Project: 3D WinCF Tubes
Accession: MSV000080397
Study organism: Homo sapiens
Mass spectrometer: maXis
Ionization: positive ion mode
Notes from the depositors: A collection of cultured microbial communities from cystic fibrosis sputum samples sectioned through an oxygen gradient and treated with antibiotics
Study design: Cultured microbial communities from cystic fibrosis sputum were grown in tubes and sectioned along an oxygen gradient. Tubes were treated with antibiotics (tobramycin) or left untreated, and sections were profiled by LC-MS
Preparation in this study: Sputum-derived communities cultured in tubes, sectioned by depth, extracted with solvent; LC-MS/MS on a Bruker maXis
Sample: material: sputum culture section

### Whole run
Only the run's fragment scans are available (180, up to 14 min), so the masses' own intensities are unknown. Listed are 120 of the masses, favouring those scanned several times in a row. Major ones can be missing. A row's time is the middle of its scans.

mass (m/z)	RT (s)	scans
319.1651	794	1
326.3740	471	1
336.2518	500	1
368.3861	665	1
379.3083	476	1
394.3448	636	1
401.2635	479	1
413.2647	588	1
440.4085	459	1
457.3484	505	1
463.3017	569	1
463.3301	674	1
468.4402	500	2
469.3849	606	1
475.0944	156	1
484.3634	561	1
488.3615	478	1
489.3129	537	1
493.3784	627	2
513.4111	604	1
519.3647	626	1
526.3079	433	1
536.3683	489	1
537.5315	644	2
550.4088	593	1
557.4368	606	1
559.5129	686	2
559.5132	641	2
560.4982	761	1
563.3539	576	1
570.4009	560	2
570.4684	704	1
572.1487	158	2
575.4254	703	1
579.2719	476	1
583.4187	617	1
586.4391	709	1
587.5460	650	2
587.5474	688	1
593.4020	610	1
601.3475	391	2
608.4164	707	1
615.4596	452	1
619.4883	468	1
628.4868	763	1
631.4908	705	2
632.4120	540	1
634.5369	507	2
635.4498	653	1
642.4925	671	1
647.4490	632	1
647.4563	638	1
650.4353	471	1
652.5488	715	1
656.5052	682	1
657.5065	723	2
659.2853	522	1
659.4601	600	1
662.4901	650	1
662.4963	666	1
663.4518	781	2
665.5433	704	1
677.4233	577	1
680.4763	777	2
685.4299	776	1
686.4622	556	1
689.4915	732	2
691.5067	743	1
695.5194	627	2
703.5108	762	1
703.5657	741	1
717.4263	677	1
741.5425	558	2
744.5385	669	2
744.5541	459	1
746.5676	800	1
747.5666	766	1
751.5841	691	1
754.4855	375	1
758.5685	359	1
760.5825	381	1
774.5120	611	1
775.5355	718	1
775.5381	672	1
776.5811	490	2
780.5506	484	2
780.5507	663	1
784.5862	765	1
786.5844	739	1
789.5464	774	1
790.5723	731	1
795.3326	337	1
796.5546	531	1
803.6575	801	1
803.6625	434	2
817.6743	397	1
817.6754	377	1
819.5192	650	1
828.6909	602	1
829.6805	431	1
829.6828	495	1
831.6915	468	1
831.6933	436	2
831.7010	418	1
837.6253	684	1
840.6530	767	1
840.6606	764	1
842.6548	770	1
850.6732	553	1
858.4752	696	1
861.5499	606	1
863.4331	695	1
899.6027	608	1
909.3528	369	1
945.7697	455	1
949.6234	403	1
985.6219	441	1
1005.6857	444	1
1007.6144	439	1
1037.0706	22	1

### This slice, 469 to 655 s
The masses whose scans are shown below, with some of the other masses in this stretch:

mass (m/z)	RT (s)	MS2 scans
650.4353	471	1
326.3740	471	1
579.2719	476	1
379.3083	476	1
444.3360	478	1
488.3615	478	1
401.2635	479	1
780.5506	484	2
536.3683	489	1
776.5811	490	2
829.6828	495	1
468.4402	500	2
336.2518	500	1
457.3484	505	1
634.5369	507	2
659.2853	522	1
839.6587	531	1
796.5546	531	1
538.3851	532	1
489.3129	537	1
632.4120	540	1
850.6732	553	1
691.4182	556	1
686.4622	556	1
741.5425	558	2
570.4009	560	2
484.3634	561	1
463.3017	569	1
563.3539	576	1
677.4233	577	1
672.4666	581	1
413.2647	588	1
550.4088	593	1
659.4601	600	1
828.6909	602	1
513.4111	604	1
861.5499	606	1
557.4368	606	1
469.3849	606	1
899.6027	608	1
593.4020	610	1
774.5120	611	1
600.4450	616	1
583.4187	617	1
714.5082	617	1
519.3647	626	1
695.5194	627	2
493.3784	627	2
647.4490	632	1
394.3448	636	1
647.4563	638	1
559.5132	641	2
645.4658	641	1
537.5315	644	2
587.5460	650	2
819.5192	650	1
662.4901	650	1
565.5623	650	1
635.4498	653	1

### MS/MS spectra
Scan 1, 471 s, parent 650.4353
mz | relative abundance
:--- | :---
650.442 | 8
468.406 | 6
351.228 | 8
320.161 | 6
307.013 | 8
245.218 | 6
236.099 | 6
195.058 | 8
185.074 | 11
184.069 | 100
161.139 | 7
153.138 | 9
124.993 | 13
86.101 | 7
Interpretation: Ion formula probably C33H65NO9P+. A better scan would help confirm this.

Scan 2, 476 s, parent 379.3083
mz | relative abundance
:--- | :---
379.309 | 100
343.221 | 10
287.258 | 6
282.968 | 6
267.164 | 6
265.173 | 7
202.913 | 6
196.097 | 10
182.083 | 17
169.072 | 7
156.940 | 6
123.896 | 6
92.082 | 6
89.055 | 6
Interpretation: Ion formula probably C24H40N2Na+. A better scan would help confirm this.

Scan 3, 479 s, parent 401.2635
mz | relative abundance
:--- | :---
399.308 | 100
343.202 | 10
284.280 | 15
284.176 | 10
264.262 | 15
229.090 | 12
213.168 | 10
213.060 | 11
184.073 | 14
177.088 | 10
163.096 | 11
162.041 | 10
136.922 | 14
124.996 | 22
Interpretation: Ion formula probably C23H38NaO4+. This ion alone may not settle the call. Some main peaks are unassigned, so the spectrum may be mixed.

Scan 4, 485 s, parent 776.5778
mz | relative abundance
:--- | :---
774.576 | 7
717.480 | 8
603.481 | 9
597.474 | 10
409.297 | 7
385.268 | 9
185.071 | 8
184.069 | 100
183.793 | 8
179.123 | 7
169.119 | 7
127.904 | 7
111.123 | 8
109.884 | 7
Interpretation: Ion formula probably C42H83NO9P+.

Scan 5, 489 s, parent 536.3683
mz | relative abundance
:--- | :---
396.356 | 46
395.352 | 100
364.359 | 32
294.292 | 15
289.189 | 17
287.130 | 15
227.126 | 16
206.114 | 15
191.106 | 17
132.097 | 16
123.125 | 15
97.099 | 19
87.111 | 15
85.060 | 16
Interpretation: Composition C27H55NO7P+; not identified further. A better scan would help confirm this.

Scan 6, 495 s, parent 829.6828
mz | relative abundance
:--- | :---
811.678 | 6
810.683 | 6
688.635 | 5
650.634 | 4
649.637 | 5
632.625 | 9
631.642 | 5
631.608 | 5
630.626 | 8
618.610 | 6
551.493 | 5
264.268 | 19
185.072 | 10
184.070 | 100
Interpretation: Ion formula probably C47H94N2O7P+. A better scan would help confirm this.

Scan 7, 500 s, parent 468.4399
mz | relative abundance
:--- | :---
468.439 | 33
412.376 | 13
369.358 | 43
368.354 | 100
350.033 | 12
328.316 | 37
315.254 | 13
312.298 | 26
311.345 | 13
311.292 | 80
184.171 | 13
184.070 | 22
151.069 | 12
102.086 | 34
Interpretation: Mass differences fit C4H8 to 412.376. Ion formula probably C29H58NO3+.

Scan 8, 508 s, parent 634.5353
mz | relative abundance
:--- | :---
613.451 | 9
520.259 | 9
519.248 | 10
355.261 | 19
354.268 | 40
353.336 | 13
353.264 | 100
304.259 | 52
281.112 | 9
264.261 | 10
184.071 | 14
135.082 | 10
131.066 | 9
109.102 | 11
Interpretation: Ion formula probably C39H72NO5+. A better scan would help confirm this.

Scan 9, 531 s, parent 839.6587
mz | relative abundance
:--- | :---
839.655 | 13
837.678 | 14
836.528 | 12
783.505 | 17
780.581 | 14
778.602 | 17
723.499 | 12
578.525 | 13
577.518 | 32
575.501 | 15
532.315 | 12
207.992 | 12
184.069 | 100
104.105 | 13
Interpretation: Mass differences fit C3H9N to 780.581. Ion formula probably C48H92N2O7P+. A better scan would help confirm this.

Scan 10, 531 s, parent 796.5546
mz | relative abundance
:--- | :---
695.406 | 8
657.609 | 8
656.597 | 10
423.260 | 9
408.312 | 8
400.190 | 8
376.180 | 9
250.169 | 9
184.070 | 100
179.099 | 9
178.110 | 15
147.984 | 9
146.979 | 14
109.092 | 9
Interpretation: Ion formula probably C44H79NO9P+. A better scan would help confirm this.

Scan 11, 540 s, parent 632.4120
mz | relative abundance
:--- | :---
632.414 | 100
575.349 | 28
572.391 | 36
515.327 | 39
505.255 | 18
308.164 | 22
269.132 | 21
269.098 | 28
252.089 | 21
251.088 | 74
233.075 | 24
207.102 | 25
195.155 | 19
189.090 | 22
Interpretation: Mass differences fit C2H4O2 to 572.391. Ion formula probably C36H58NO8+. A better scan would help confirm this.

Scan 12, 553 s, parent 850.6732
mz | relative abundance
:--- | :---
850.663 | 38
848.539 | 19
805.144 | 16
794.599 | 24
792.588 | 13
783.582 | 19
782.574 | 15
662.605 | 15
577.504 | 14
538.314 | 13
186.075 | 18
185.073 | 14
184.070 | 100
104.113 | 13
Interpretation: Ion formula probably C50H93NO7P+. A better scan would help confirm this.

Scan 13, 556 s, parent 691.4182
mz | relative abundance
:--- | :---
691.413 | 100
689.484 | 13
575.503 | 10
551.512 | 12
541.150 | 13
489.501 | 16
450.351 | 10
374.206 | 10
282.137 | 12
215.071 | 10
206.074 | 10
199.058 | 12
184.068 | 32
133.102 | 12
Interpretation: Composition C40H60NaO8+; not identified further. This ion alone may not settle the call.

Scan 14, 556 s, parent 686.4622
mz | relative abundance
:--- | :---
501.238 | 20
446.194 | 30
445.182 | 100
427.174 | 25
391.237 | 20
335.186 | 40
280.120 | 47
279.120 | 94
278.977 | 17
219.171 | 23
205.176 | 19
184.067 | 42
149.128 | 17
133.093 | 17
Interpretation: Composition C40H64NO8+; not identified further. A better scan would help confirm this.

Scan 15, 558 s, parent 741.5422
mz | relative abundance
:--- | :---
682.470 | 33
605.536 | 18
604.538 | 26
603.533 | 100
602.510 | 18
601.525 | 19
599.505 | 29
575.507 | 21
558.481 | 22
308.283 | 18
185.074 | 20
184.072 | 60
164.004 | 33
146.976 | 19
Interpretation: Mass differences fit C3H9N to 682.470. Formula: undetermined. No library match.

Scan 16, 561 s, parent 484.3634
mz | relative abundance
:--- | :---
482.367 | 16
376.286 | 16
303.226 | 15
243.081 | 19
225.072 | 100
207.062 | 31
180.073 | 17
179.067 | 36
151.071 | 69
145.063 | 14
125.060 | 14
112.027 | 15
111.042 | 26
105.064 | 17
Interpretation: Ion formula probably C27H50NO6+. A better scan would help confirm this. Some main peaks are unassigned, so the spectrum may be mixed.

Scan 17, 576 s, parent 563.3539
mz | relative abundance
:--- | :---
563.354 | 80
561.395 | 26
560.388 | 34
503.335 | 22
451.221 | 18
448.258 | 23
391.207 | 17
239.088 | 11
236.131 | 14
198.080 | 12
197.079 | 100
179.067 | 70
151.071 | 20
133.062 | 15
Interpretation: Mass differences fit C2H4O2 to 503.335. Ion formula probably C30H52NaO8+.

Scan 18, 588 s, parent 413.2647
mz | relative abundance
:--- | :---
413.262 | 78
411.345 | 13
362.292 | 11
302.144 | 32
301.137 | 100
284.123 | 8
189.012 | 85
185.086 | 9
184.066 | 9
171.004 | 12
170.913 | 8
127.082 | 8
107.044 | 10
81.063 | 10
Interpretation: Tentatively Dioctyl Phthalate, CCCCCCCCOC(=O)c1ccccc1C(=O)OCCCCCCCC or a related isomer (C24H38O4, [M+Na]+).

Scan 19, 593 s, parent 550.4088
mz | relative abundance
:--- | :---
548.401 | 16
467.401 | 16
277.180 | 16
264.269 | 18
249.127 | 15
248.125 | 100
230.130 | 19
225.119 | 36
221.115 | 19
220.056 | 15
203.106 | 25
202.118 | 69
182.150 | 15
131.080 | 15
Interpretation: Low-mass fragments fit 131.080 C5H11N2O2+. Formula: undetermined. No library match.

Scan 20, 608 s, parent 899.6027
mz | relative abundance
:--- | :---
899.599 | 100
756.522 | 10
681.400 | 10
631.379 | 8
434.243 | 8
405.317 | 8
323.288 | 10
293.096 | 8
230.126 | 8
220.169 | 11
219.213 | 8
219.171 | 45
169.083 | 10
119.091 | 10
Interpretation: Ion formula probably C56H83O9+. This ion alone may not settle the call.

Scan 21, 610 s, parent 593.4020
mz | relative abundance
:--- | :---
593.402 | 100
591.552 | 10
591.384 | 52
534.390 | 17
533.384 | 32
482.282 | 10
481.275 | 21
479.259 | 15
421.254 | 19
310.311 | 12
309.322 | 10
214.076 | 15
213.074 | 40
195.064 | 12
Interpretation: Composition C32H58NaO8+; not identified further.

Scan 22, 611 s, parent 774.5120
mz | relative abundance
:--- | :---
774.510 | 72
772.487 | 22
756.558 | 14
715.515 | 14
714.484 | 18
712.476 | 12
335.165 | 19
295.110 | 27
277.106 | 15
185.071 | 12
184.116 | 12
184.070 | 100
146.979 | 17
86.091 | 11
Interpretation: Ion formula probably C44H73NO8P+. A better scan would help confirm this.

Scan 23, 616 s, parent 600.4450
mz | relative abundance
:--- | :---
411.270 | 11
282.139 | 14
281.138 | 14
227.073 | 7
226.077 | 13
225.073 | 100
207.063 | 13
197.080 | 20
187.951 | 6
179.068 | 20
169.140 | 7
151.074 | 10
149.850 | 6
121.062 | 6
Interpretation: Ion formula probably C33H62NO8+. A better scan would help confirm this. Some main peaks are unassigned, so the spectrum may be mixed.

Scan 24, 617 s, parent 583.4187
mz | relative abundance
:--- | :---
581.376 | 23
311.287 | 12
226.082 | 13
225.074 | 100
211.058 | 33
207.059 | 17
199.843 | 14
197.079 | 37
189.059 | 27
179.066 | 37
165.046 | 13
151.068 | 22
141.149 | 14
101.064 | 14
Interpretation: Ion formula probably C33H59O8+. This ion alone may not settle the call. Some main peaks are unassigned, so the spectrum may be mixed.

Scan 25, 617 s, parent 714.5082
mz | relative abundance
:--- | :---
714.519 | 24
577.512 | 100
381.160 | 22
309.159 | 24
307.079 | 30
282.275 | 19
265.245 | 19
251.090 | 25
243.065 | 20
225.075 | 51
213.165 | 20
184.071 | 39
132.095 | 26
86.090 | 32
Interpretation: Ion formula probably C39H73NO8P+. Class: Glycerophospholipids.

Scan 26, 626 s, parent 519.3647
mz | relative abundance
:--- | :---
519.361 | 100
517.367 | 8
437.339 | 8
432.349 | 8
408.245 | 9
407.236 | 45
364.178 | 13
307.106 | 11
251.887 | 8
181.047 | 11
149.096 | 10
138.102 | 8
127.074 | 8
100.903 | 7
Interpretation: Ion formula probably C29H52NaO6+. A better scan would help confirm this.

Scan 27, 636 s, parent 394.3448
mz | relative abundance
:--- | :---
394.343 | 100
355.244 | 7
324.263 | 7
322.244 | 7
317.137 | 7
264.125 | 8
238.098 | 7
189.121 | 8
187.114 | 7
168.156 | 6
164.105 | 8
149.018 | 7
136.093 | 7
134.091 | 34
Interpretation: Ion formula probably C28H44N+. A better scan would help confirm this.

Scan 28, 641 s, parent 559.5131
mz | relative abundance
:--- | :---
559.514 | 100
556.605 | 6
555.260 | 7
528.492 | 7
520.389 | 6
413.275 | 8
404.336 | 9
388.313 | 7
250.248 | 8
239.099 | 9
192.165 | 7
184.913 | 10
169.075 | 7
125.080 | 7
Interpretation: Composition C34H68N2NaO2+; not identified further. This ion alone may not settle the call.

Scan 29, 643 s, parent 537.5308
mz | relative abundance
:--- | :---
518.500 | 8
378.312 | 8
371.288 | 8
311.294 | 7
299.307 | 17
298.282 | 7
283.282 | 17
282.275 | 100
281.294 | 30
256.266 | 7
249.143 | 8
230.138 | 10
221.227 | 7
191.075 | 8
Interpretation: Ion formula probably C34H69N2O2+. A better scan would help confirm this. Some main peaks are unassigned, so the spectrum may be mixed.

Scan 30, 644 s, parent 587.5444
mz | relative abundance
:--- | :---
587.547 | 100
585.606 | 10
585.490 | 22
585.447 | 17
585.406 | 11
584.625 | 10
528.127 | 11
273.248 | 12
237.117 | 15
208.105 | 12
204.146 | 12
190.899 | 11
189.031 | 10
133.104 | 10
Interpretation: Composition C36H72N2NaO2+; not identified further. This ion alone may not settle the call.

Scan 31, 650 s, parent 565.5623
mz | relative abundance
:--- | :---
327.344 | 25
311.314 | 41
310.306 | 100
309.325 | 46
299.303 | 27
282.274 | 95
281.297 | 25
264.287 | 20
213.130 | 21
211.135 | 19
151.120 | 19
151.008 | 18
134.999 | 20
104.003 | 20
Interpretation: Composition C36H73N2O2+; not identified further. A better scan would help confirm this. Some main peaks are unassigned, so the spectrum may be mixed.

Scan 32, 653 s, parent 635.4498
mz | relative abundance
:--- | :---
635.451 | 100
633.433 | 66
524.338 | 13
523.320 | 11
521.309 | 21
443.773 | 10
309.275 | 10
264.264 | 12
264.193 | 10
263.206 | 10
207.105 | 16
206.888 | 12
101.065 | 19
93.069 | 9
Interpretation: Ion formula probably C35H64NaO8+. This ion alone may not settle the call.

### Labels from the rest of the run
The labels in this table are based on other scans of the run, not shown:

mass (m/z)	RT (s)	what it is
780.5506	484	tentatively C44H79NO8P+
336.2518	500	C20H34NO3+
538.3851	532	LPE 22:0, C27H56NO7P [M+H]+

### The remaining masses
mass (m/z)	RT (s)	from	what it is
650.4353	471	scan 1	tentatively C33H65NO9P+
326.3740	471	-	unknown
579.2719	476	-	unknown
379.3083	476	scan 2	tentatively C24H40N2Na+
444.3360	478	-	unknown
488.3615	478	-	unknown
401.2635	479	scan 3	tentatively C23H38NaO4+ (the spectrum may be mixed)
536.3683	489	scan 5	probably C27H55NO7P+
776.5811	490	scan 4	tentatively C42H83NO9P+
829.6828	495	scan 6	tentatively C47H94N2O7P+
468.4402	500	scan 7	tentatively C29H58NO3+
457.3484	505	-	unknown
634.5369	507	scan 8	tentatively C39H72NO5+
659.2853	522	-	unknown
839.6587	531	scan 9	tentatively C48H92N2O7P+
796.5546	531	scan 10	tentatively C44H79NO9P+
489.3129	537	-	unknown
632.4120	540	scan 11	tentatively C36H58NO8+
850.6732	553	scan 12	tentatively C50H93NO7P+
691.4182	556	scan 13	probably C40H60NaO8+
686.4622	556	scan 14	probably C40H64NO8+
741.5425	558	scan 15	unknown
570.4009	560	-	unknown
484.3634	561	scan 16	tentatively C27H50NO6+ (the spectrum may be mixed)
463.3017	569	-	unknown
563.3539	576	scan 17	tentatively C30H52NaO8+
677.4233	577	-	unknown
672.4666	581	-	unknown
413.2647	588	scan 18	tentatively Dioctyl Phthalate or an isomer, C24H38O4 [M+Na]+, usually a lab contaminant
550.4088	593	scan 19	unknown
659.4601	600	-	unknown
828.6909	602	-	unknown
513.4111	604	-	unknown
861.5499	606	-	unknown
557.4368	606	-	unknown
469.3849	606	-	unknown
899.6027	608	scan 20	tentatively C56H83O9+
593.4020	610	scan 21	probably C32H58NaO8+
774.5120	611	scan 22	tentatively C44H73NO8P+
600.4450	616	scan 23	tentatively C33H62NO8+ (the spectrum may be mixed)
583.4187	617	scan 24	tentatively C33H59O8+ (the spectrum may be mixed)
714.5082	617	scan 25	tentatively C39H73NO8P+
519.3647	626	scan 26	tentatively C29H52NaO6+
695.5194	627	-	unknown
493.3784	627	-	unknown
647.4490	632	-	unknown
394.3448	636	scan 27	tentatively C28H44N+
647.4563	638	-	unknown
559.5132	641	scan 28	probably C34H68N2NaO2+
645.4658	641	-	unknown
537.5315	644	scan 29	tentatively C34H69N2O2+ (the spectrum may be mixed)
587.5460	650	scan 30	probably C36H72N2NaO2+
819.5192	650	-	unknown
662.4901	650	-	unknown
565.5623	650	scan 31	probably C36H73N2O2+ (the spectrum may be mixed)
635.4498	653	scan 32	tentatively C35H64NaO8+